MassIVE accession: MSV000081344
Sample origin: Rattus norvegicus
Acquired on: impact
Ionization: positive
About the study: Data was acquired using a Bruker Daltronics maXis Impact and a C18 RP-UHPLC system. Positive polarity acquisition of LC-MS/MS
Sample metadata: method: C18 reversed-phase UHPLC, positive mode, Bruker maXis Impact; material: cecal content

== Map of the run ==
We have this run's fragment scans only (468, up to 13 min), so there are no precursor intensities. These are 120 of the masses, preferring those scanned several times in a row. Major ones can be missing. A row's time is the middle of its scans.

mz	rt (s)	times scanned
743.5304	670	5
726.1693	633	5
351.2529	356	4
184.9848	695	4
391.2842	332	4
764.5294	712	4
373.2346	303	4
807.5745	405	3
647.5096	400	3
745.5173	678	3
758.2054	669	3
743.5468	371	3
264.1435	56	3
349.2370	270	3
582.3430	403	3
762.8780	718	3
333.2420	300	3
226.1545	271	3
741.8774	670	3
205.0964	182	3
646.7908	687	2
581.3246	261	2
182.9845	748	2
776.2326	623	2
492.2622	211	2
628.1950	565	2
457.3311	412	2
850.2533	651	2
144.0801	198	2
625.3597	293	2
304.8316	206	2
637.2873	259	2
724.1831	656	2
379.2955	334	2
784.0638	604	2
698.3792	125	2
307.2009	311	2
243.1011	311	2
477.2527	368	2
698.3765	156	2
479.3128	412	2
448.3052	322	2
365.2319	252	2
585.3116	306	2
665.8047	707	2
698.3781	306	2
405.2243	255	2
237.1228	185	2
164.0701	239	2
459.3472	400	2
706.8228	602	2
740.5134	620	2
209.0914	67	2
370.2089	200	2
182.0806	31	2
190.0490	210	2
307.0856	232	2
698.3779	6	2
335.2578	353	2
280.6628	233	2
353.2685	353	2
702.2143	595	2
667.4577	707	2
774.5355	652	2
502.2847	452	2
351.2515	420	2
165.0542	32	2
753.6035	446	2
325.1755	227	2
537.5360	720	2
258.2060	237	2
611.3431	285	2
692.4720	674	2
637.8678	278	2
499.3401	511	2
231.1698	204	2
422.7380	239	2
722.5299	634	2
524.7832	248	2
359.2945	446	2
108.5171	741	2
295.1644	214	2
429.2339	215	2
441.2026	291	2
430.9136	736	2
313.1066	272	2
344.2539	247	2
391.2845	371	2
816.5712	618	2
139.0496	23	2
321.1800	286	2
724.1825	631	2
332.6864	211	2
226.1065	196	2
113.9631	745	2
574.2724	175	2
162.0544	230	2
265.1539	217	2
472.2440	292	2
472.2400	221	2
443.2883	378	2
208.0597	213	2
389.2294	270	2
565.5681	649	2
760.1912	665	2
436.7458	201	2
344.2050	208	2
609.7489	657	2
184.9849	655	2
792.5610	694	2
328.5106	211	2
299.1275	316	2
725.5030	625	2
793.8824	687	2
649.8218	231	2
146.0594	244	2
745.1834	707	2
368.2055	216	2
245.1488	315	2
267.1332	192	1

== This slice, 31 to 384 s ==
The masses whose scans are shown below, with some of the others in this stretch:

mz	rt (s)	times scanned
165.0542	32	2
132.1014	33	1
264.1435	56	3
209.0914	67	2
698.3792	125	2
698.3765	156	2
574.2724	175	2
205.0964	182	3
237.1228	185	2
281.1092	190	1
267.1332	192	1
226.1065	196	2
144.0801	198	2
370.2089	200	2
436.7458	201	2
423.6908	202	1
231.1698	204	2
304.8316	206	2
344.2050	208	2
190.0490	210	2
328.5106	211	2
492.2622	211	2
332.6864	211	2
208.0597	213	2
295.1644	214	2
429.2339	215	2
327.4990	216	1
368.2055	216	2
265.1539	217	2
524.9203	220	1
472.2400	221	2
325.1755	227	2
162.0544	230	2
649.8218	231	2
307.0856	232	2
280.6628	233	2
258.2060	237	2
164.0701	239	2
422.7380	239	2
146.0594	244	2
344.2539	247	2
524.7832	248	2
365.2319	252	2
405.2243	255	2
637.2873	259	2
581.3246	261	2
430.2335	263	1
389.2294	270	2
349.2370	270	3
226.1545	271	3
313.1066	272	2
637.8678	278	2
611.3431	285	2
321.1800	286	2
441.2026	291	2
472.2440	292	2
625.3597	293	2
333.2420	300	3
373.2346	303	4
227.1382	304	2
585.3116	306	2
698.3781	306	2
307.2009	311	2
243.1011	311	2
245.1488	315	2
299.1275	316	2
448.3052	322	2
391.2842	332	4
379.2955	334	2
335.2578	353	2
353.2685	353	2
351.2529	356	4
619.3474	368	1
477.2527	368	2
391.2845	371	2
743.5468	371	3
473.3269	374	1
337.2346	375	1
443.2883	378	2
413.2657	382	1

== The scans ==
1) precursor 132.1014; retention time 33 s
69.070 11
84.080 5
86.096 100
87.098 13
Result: [M+H]+ of C6H13NO2; a weak lead is Leucine, CC(C)CC(N)C(=O)O or something close to it. Likely class: Carboxylic acids and derivatives.
Peak assignments: m/z 69.070 C5H9+ (loss of CH5NO2) | m/z 84.080 C5H10N+ (loss of CH4O2) | m/z 86.096 C5H12N+ (loss of CH2O2)

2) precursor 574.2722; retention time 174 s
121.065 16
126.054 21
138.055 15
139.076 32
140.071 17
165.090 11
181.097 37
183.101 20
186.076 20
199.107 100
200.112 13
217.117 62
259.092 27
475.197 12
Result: No confident match or formula.

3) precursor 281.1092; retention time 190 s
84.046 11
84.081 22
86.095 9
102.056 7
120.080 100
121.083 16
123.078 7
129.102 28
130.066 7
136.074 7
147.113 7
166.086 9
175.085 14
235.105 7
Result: By mass alone: 120.080 C8H10N+, 86.095 C5H12N+, 84.081 C5H10N+. Often a marker: 120.080 (phenylalanine immonium), 84.081 (lysine or pipecolate immonium); isomers are possible.

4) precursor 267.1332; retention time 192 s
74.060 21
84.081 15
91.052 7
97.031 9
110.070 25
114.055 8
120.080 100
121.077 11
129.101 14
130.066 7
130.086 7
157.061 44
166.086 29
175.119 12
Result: [M+H]+ of C13H18N2O4; a weak lead is H-Thr-Phe-OH, CC(O)C(N)C(=O)NC(Cc1ccccc1)C(=O)O or something close to it. Likely class: Carboxylic acids and derivatives.
Peak assignments: m/z 74.060 C3H8NO+ | m/z 84.081 C5H10N+ | m/z 114.055 C5H8NO2+ | m/z 120.080 C8H10N+ | m/z 129.101 C6H13N2O+ | m/z 130.066 C9H8N+ | m/z 130.086 C6H12NO2+ | m/z 157.061 C6H9N2O3+ | m/z 166.086 C9H12NO2+
Structure candidates for C13H18N2O4 [M+H]+, most likely first: H-Thr-Phe-OH, CC(O)C(N)C(=O)NC(Cc1ccccc1)C(=O)O (0.21) | other (0.79)

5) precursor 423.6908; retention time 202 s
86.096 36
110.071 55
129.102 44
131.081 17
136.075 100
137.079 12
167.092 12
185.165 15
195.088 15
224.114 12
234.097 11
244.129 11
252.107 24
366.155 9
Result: By mass alone: 86.096 C5H12N+. Often a marker: 86.096 (leucine or isoleucine immonium); isomers are possible.

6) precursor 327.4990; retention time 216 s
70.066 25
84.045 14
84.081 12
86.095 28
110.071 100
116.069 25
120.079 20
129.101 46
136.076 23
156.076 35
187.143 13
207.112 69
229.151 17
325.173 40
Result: By mass alone: 116.069 C5H10NO2+, 86.095 C5H12N+, 84.081 C5H10N+, 84.045 C4H6NO+, 70.066 C4H8N+. Often a marker: 86.095 (leucine or isoleucine immonium), 70.066 (proline immonium); isomers are possible.

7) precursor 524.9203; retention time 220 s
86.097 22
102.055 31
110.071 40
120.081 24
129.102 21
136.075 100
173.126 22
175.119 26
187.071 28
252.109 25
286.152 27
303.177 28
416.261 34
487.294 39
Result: By mass alone: 120.081 C8H10N+, 102.055 C4H8NO2+, 86.097 C5H12N+. Often a marker: 120.081 (phenylalanine immonium), 86.097 (leucine or isoleucine immonium); isomers are possible.

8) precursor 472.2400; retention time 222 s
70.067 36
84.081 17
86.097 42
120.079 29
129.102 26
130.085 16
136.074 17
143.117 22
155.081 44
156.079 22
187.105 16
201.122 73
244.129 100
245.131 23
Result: C20H34N5O8+; most likely C20H33N5O8 as [M+H]+. No structure assigned. Likely class: Polypeptides. This scan alone may not settle the call.
Peak assignments: m/z 84.081 C5H10N+ | m/z 86.097 C5H12N+ | m/z 129.102 C6H13N2O+ | m/z 130.085 C6H12NO2+ | m/z 136.074 C8H10NO+ | m/z 143.117 C7H15N2O+ | m/z 155.081 C7H11N2O2+ | m/z 201.122 C9H17N2O3+ | m/z 244.129 C10H18N3O4+

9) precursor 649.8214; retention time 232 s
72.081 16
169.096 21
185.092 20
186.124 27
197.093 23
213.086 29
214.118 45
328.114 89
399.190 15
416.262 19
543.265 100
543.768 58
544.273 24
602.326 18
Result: By mass alone: 72.081 C4H10N+.

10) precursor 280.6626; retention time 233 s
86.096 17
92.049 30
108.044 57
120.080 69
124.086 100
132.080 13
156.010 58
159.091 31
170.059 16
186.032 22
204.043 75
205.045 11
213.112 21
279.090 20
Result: Unassigned.

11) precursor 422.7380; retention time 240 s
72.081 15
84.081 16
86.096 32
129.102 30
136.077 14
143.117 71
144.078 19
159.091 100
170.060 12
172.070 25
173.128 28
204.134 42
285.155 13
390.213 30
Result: By mass alone: 86.096 C5H12N+, 84.081 C5H10N+, 72.081 C4H10N+. Often a marker: 86.096 (leucine or isoleucine immonium), 84.081 (lysine or pipecolate immonium); isomers are possible.

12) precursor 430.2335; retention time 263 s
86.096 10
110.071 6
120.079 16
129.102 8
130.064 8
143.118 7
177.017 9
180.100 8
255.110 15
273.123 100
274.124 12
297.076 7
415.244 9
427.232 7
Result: Ranked ion formulas (unconfirmed): C23H32N3O5+ 0.14. By mass alone: 86.096 C5H12N+.

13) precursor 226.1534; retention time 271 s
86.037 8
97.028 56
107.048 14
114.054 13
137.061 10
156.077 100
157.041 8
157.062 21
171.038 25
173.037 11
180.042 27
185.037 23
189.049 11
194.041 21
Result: No annotation.

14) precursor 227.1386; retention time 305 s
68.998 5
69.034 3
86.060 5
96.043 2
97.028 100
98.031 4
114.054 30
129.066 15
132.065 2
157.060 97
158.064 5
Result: C11H19N2O3+; most likely C11H18N2O3 as [M+H]+. No structure assigned. Likely class: Azolidines.
Peak assignments: m/z 68.998 C3HO2+ | m/z 86.060 C4H8NO+ | m/z 97.028 C5H5O2+ | m/z 114.054 C5H8NO2+ | m/z 129.066 C5H9N2O2+ (loss of C6H10O) | m/z 157.060 C6H9N2O3+ (loss of C5H10)

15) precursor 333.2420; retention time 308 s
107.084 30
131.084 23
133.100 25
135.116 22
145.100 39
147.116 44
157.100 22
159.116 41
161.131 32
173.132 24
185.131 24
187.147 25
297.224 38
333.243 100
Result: Composition C21H33O3+; not identified further. Likely class: Steroids and steroid derivatives.
Peak assignments: m/z 107.084 C8H11+ | m/z 131.084 C10H11+ | m/z 133.100 C10H13+ | m/z 135.116 C10H15+ | m/z 145.100 C11H13+ | m/z 147.116 C11H15+ | m/z 157.100 C12H13+ | m/z 159.116 C12H15+ | m/z 161.131 C12H17+ | m/z 173.132 C13H17+ | m/z 185.131 C14H17+ | m/z 187.147 C14H19+ | m/z 333.243 C21H33O3+ (precursor)
Structure candidates, most likely first: Alfaxalone, CC(=O)C1CCC2C3CCC4CC(O)CCC4(C)C3C(=O)CC12C as [M+H]+ (0.47) | 5beta-dihydrodeoxycorticosterone, CC12CCC(=O)CC1CCC1C2CCC2(C)C(C(=O)CO)CCC12 as [M+H]+ (0.12) | CC12CCC(O)CC1CCC1C2CCC2(CO)C(C(=O)CO)CCC12 as [M+H-H2O]+ (0.06) | Tetrahydrodeoxycortisol, CC12CCC(O)CC1CCC1C2CCC2(C)C1CCC2(O)C(=O)CO as [M+H-H2O]+ (0.04) | other (0.31)

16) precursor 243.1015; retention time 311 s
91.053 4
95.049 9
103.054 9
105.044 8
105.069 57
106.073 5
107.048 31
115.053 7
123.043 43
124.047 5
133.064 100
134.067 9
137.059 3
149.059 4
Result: [M+H]+ of Equol (C15H14O3); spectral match. Oc1ccc(C2COc3cc(O)ccc3C2)cc1.
Peak assignments: m/z 95.049 C6H7O+ (piece *c1ccc(O)cc1) | m/z 103.054 C8H7+ | m/z 105.069 C8H9+ | m/z 107.048 C7H7O+ hydroxybenzyl | m/z 123.043 C7H7O2+ | m/z 133.064 C9H9O+ | m/z 149.059 C9H9O2+ (piece *C1COc2cc(O)ccc2C1)

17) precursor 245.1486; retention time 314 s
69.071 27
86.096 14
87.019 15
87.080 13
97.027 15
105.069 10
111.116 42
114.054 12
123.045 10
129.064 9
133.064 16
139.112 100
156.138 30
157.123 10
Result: C11H21N2O4+; most likely C11H20N2O4 as [M+H]+. No structure assigned.
Peak assignments: m/z 69.071 C5H9+ | m/z 86.096 C5H12N+ | m/z 87.019 C2H3N2O2+ | m/z 87.080 C5H11O+ | m/z 97.027 C5H5O2+ | m/z 105.069 C8H9+ | m/z 111.116 C8H15+ | m/z 114.054 C5H8NO2+ | m/z 123.045 C7H7O2+ | m/z 133.064 C9H9O+ | m/z 139.112 C9H15O+ | m/z 156.138 C9H18NO+ (loss of C2H3NO3) | m/z 157.123 C9H17O2+ (loss of C2H4N2O2)
Structure candidates for C11H20N2O4 [M+H]+, most likely first: 2-(carbamoylcarbamoyl)-2-ethyl-3-methylhexanoic acid, CCCC(C)C(CC)(C(=O)O)C(=O)NC(N)=O (0.46) | CCC(CC)C(CC)(C(=O)O)C(=O)NC(N)=O (in silico) (0.03) | other (0.51)

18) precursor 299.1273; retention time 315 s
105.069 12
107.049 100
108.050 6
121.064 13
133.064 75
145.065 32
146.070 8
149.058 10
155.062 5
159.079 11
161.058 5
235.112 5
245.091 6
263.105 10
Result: Tentative: Enterolactone (C18H18O4, [M+H]+), O=C1OCC(Cc2cccc(O)c2)C1Cc1cccc(O)c1, or a close isomer.
Peak assignments: m/z 105.069 C8H9+ | m/z 107.049 C7H7O+ | m/z 121.064 C8H9O+ | m/z 133.064 C9H9O+ | m/z 145.065 C10H9O+ | m/z 149.058 C9H9O2+ | m/z 159.079 C11H11O+ | m/z 161.058 C10H9O2+ | m/z 235.112 C17H15O+ (loss of CH2O2 + H2O) | m/z 263.105 C18H15O2+ (loss of 2 H2O)

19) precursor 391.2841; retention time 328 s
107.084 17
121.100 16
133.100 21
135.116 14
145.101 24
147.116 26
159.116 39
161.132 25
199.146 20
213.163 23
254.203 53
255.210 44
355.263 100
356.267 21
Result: C24H39O4+; most likely C24H40O5 as [M+H-H2O]+. No structure assigned. Likely class: Steroids and steroid derivatives.
Peak assignments: m/z 107.084 C8H11+ | m/z 121.100 C9H13+ | m/z 133.100 C10H13+ | m/z 135.116 C10H15+ | m/z 145.101 C11H13+ | m/z 147.116 C11H15+ | m/z 159.116 C12H15+ | m/z 161.132 C12H17+ | m/z 199.146 C15H19+ | m/z 213.163 C16H21+ | m/z 255.210 C19H27+ | m/z 355.263 C24H35O2+ (loss of 2 H2O)
Structure candidates, most likely first: 3alpha,12alpha-Dihydroxy-5beta-chol-8-en-24-oic Acid, CC(CCC(=O)O)C1CCC2C3=C(CC(O)C21C)C1(C)CCC(O)CC1CC3 as [M+H]+ (0.16) | cholic acid, CC(CCC(=O)O)C1CCC2C3C(O)CC4CC(O)CCC4(C)C3CC(O)C12C as [M+H-H2O]+ (0.10) | avicholic acid, CC(CCC(=O)O)C1C(O)CC2C3C(O)CC4CC(O)CCC4(C)C3CCC21C as [M+H-H2O]+ (0.03) | other (0.71)

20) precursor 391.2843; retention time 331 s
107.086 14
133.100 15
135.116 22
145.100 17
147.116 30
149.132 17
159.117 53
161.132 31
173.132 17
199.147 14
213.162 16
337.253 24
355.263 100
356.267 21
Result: C24H39O4+; most likely C24H38O4 as [M+H]+. No structure assigned. Likely class: Steroids and steroid derivatives.
Peak assignments: m/z 107.086 C8H11+ | m/z 133.100 C10H13+ | m/z 135.116 C10H15+ | m/z 145.100 C11H13+ | m/z 147.116 C11H15+ | m/z 149.132 C11H17+ | m/z 159.117 C12H15+ | m/z 161.132 C12H17+ | m/z 173.132 C13H17+ | m/z 199.147 C15H19+ | m/z 213.162 C16H21+ | m/z 337.253 C24H33O+ (loss of 3 H2O) | m/z 355.263 C24H35O2+ (loss of 2 H2O)
Structure candidates, most likely first: CC(CCC(=O)O)C1CCC2C3CC(=O)C4CC(O)CCC4(C)C3CCC12C as [M+H]+ (0.16) | 3beta,7beta-Dihydroxychol-5-en-24-oic Acid, CC(CCC(=O)O)C1CCC2C3C(O)C=C4CC(O)CCC4(C)C3CCC12C as [M+H]+ (0.06) | Muricholic acid, CC(CCC(=O)O)C1CCC2C3C(O)C(O)C4CC(O)CCC4(C)C3CCC12C as [M+H-H2O]+ (0.04) | 12alpha-hydroxy-3-oxo-5beta-cholan-24-oate, CC(CCC(=O)O)C1CCC2C3CCC4CC(=O)CCC4(C)C3CC(O)C12C as [M+H]+ (0.04) | other (0.70)

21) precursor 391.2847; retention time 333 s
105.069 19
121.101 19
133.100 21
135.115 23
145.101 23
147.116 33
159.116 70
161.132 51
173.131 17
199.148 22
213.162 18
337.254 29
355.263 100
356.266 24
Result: C24H39O4+; most likely C24H38O4 as [M+H]+. No structure assigned.
Peak assignments: m/z 105.069 C8H9+ | m/z 121.101 C9H13+ | m/z 133.100 C10H13+ | m/z 135.115 C10H15+ | m/z 145.101 C11H13+ | m/z 147.116 C11H15+ | m/z 159.116 C12H15+ | m/z 161.132 C12H17+ | m/z 173.131 C13H17+ | m/z 199.148 C15H19+ | m/z 213.162 C16H21+ | m/z 337.254 C24H33O+ (loss of 3 H2O) | m/z 355.263 C24H35O2+ (loss of 2 H2O)
Structure candidates, most likely first: CC(CCC(=O)O)C1CCC2C3CC(=O)C4CC(O)CCC4(C)C3CCC12C as [M+H]+ (0.16) | 3beta,7beta-Dihydroxychol-5-en-24-oic Acid, CC(CCC(=O)O)C1CCC2C3C(O)C=C4CC(O)CCC4(C)C3CCC12C as [M+H]+ (0.06) | Muricholic acid, CC(CCC(=O)O)C1CCC2C3C(O)C(O)C4CC(O)CCC4(C)C3CCC12C as [M+H-H2O]+ (0.04) | 12alpha-hydroxy-3-oxo-5beta-cholan-24-oate, CC(CCC(=O)O)C1CCC2C3CCC4CC(=O)CCC4(C)C3CC(O)C12C as [M+H]+ (0.04) | other (0.70)

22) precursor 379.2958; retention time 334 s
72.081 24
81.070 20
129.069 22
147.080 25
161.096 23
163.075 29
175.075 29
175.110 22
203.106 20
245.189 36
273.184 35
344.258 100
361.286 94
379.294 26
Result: C22H39N2O3+; most likely C22H38N2O3 as [M+H]+. No structure assigned.
Peak assignments: m/z 72.081 C4H10N+ | m/z 81.070 C6H9+ | m/z 129.069 C10H9+ | m/z 147.080 C10H11O+ | m/z 161.096 C11H13O+ | m/z 163.075 C10H11O2+ | m/z 175.075 C11H11O2+ | m/z 175.110 C12H15O+ | m/z 203.106 C13H15O2+ | m/z 245.189 C17H25O+ | m/z 344.258 C22H34NO2+ (loss of H2O + NH3) | m/z 361.286 C22H37N2O2+ (loss of H2O) | m/z 379.294 C22H39N2O3+ (precursor)

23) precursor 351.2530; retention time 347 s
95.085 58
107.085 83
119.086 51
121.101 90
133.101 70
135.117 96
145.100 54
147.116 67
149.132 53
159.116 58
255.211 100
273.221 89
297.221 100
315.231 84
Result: C21H35O4+; most likely C21H34O4 as [M+H]+. No structure assigned.
Peak assignments: m/z 95.085 C7H11+ | m/z 107.085 C8H11+ | m/z 119.086 C9H11+ | m/z 121.101 C9H13+ | m/z 133.101 C10H13+ | m/z 135.117 C10H15+ | m/z 145.100 C11H13+ | m/z 147.116 C11H15+ | m/z 149.132 C11H17+ | m/z 159.116 C12H15+ | m/z 255.211 C19H27+ | m/z 273.221 C19H29O+ (loss of C2H6O3) | m/z 297.221 C21H29O+ (loss of 3 H2O) | m/z 315.231 C21H31O2+ (loss of 2 H2O)

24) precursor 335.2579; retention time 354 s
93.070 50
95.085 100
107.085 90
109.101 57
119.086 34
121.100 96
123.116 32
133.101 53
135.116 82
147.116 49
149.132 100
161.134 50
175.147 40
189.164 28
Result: Composition C21H35O3+; not identified further.
Peak assignments: m/z 93.070 C7H9+ | m/z 95.085 C7H11+ | m/z 107.085 C8H11+ | m/z 109.101 C8H13+ | m/z 119.086 C9H11+ | m/z 121.100 C9H13+ | m/z 123.116 C9H15+ | m/z 133.101 C10H13+ | m/z 135.116 C10H15+ | m/z 147.116 C11H15+ | m/z 149.132 C11H17+ | m/z 175.147 C13H19+ | m/z 189.164 C14H21+

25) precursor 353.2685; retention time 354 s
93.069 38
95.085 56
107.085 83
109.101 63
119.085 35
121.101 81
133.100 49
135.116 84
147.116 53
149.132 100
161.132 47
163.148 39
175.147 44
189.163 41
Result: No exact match. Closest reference: Methyl Deoxycholate, COC(=O)CCC(C)C1CCC2C3CCC4CC(O)CCC4(C)C3CC(O)C12C ([M+H]+ 407.3156), shifted by -54.0470 (-C4H6). 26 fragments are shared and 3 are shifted. Likely C21H36O4, observed as [M+H]+. Treat the relationship as a lead only.
Peak assignments: m/z 93.069 C7H9+ | m/z 95.085 C7H11+ | m/z 107.085 C8H11+ | m/z 109.101 C8H13+ | m/z 119.085 C9H11+ | m/z 121.101 C9H13+ | m/z 133.100 C10H13+ | m/z 135.116 C10H15+ | m/z 147.116 C11H15+ | m/z 149.132 C11H17+ | m/z 161.132 C12H17+ | m/z 163.148 C12H19+ | m/z 175.147 C13H19+ | m/z 189.163 C14H21+

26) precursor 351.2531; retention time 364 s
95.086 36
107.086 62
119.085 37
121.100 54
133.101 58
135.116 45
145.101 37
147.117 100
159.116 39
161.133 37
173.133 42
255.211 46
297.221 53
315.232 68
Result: C21H35O4+; most likely C21H34O4 as [M+H]+. No structure assigned.
Peak assignments: m/z 95.086 C7H11+ | m/z 107.086 C8H11+ | m/z 119.085 C9H11+ | m/z 121.100 C9H13+ | m/z 133.101 C10H13+ | m/z 135.116 C10H15+ | m/z 145.101 C11H13+ | m/z 147.117 C11H15+ | m/z 159.116 C12H15+ | m/z 161.133 C12H17+ | m/z 173.133 C13H17+ | m/z 255.211 C19H27+ | m/z 297.221 C21H29O+ (loss of 3 H2O) | m/z 315.232 C21H31O2+ (loss of 2 H2O)

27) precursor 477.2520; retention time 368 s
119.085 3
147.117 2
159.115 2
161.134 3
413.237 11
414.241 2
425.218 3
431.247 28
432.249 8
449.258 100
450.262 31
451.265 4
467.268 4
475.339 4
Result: Neutral losses: CO to 449.258, CH2O2 to 431.247, CH2O2 + H2O to 413.237.

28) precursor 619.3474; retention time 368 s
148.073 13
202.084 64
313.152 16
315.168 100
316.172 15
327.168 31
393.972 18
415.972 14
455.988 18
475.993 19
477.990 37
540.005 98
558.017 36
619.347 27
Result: [M+Na]+ of C33H48N4O6; best candidate, uncertain: Stercobilinogen, CCC1C(=O)NC(Cc2[nH]c(Cc3[nH]c(CC4NC(=O)C(C)C4CC)c(C)c3CCC(=O)O)c(CCC(=O)O)c2C)C1C.

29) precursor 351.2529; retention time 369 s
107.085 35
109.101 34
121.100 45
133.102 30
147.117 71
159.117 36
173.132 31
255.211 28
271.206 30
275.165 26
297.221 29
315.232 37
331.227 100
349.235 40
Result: C21H35O4+; most likely C21H34O4 as [M+H]+. No structure assigned.
Peak assignments: m/z 107.085 C8H11+ | m/z 109.101 C8H13+ | m/z 121.100 C9H13+ | m/z 133.102 C10H13+ | m/z 147.117 C11H15+ | m/z 159.117 C12H15+ | m/z 173.132 C13H17+ | m/z 255.211 C19H27+ | m/z 271.206 C19H27O+ | m/z 297.221 C21H29O+ (loss of 3 H2O) | m/z 315.232 C21H31O2+ (loss of 2 H2O)
Structure candidates for C21H34O4 [M+H]+, most likely first: Tetrahydrocorticosterone, CC12CC(O)C3C(CCC4CC(O)CCC43C)C1CCC2C(=O)CO (0.35) | CC12CCC(O)CC1CCC1C2CCC2(C)C1CCC2(O)CC(=O)O (0.11) | Tetrahydrodeoxycortisol, CC12CCC(O)CC1CCC1C2CCC2(C)C1CCC2(O)C(=O)CO (0.10) | Pregnanetriolone, CC(O)C1(O)CCC2C3CCC4CC(O)CCC4(C)C3C(=O)CC21C (0.05) | 3,16,17-trihydroxy-17-acetyl-androstane, CC(=O)C1(O)C(O)CC2C3CCC4CC(O)CCC4(C)C3CCC21C (0.03) | other (0.36)

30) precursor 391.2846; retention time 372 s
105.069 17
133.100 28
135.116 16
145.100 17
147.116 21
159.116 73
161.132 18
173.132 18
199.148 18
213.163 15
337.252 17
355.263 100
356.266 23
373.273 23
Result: C24H39O4+; most likely C24H38O4 as [M+H]+. No structure assigned.
Peak assignments: m/z 105.069 C8H9+ | m/z 133.100 C10H13+ | m/z 135.116 C10H15+ | m/z 145.100 C11H13+ | m/z 147.116 C11H15+ | m/z 159.116 C12H15+ | m/z 161.132 C12H17+ | m/z 173.132 C13H17+ | m/z 199.148 C15H19+ | m/z 213.163 C16H21+ | m/z 337.252 C24H33O+ (loss of 3 H2O) | m/z 355.263 C24H35O2+ (loss of 2 H2O) | m/z 373.273 C24H37O3+ (loss of H2O)
Structure candidates for C24H38O4 [M+H]+, most likely first: CC(CCC(=O)O)C1CCC2C3CC(=O)C4CC(O)CCC4(C)C3CCC12C (0.09) | 3beta,7beta-Dihydroxychol-5-en-24-oic Acid, CC(CCC(=O)O)C1CCC2C3C(O)C=C4CC(O)CCC4(C)C3CCC12C (0.05) | other (0.86)

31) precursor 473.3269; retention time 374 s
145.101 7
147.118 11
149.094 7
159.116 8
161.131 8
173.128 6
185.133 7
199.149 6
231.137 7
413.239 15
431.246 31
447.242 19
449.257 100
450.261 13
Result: Best ion formula, uncertain: C29H45O5+. Much of the strong signal is not assigned to this ion.

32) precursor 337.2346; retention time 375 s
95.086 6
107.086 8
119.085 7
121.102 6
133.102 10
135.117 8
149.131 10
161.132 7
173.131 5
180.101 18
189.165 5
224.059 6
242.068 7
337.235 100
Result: Best ion formula, uncertain: C18H34NaO4+. This scan alone may not settle the call.
Peak assignments: m/z 95.086 C7H11+ | m/z 107.086 C8H11+ | m/z 119.085 C9H11+ | m/z 133.102 C10H13+ | m/z 135.117 C10H15+ | m/z 161.132 C12H17+ | m/z 173.131 C13H17+ | m/z 337.235 C18H34NaO4+ (precursor)

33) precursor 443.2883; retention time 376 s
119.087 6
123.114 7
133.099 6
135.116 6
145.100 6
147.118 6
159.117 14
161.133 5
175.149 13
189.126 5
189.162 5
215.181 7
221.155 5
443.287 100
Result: By mass alone: 159.117 C12H15+.

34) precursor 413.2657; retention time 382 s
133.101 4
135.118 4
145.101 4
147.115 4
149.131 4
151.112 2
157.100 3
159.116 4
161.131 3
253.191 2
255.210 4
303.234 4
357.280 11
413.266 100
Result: C24H38NaO4+; most likely C24H38O4 as [M+Na]+. No structure assigned. Likely class: Steroids and steroid derivatives.
Peak assignments: m/z 133.101 C10H13+ | m/z 145.101 C11H13+ | m/z 151.112 C10H15O+ | m/z 157.100 C12H13+ | m/z 159.116 C12H15+ | m/z 161.131 C12H17+ | m/z 413.266 C24H38NaO4+ (precursor)
Structure candidates for C24H38O4 [M+Na]+, most likely first: 3alpha,7beta-Dihydroxy-5beta-chol-22-en-24-oic Acid, CC(C=CC(=O)O)C1CCC2C3C(O)CC4CC(O)CCC4(C)C3CCC12C (0.18) | 3beta,6beta-Dihydroxychol-4-en-24-oic Acid, CC(CCC(=O)O)C1CCC2C3CC(O)C4=CC(O)CCC4(C)C3CCC12C (0.16) | Apocholic acid, CC(CCC(=O)O)C1CCC2=C3CCC4CC(O)CCC4(C)C3CC(O)C21C (0.08) | 3beta,19-Dihydroxychol-5-en-24-oic Acid, CC(CCC(=O)O)C1CCC2C3CC=C4CC(O)CCC4(CO)C3CCC12C (0.05) | other (0.53)

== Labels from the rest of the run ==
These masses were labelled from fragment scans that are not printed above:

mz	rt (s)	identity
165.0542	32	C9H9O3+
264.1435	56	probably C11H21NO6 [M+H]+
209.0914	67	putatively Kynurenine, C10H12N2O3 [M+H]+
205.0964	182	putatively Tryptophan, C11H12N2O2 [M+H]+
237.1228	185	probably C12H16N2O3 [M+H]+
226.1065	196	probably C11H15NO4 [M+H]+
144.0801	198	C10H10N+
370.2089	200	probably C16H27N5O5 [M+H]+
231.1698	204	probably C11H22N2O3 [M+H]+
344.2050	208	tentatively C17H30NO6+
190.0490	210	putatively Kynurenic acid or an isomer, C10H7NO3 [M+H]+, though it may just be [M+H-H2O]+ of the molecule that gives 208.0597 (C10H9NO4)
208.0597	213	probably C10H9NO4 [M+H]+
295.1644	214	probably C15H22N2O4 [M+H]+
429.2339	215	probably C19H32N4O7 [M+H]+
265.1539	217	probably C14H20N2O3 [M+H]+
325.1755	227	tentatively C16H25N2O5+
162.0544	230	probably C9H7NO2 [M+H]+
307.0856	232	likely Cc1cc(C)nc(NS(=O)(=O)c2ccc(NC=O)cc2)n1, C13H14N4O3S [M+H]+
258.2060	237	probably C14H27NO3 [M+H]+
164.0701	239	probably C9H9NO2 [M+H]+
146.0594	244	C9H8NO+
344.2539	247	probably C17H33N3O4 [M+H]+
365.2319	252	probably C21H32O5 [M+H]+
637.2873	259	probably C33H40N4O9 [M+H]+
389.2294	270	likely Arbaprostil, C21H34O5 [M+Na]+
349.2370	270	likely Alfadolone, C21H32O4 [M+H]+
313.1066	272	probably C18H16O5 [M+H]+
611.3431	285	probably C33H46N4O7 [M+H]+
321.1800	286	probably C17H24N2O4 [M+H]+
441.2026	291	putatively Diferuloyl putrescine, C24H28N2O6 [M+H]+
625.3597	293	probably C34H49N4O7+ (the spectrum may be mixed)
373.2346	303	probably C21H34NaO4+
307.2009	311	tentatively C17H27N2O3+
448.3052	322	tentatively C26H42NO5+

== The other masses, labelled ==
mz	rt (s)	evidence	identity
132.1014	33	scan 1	tentatively Leucine or an isomer, C6H13NO2 [M+H]+
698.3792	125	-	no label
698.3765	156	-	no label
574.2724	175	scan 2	no label
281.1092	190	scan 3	no label
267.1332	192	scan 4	tentatively H-Thr-Phe-OH or an isomer, C13H18N2O4 [M+H]+
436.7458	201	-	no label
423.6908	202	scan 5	no label
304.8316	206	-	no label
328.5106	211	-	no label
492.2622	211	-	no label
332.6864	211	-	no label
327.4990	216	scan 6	no label
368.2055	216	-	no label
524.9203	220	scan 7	no label
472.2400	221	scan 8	probably C20H33N5O8 [M+H]+
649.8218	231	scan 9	no label
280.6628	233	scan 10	no label
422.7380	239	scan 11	no label
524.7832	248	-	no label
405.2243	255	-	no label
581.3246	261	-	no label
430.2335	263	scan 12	no label
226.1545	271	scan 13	no label
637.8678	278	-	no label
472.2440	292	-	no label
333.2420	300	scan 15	C21H33O3+
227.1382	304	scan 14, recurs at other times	probably C11H18N2O3 [M+H]+ (perhaps background, or a peak's tail)
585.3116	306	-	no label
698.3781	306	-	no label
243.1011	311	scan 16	putatively Equol, C15H14O3 [M+H]+
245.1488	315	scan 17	probably C11H20N2O4 [M+H]+
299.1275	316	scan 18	tentatively Enterolactone or an isomer, C18H18O4 [M+H]+
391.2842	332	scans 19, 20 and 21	probably C24H40O5 [M+H-H2O]+
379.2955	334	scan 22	probably C22H38N2O3 [M+H]+
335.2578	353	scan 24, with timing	probably [M+H-H2O]+ of the molecule that gives 353.2685 (C21H36O4)
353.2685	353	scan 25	probably C21H36O4 [M+H]+
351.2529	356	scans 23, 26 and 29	probably C21H34O4 [M+H]+
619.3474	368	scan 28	tentatively Stercobilinogen, C33H48N4O6 [M+Na]+
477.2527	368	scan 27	no label
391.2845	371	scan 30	probably C24H38O4 [M+H]+
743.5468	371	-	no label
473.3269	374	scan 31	tentatively C29H45O5+ (the spectrum may be mixed)
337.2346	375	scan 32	tentatively C18H34NaO4+
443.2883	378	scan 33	no label
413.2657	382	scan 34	probably C24H38O4 [M+Na]+

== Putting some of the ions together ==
- At 353 s, 2 masses probably come from one molecule, C21H36O4: 353.2685 [M+H]+ and 335.2578 [M+H-H2O]+.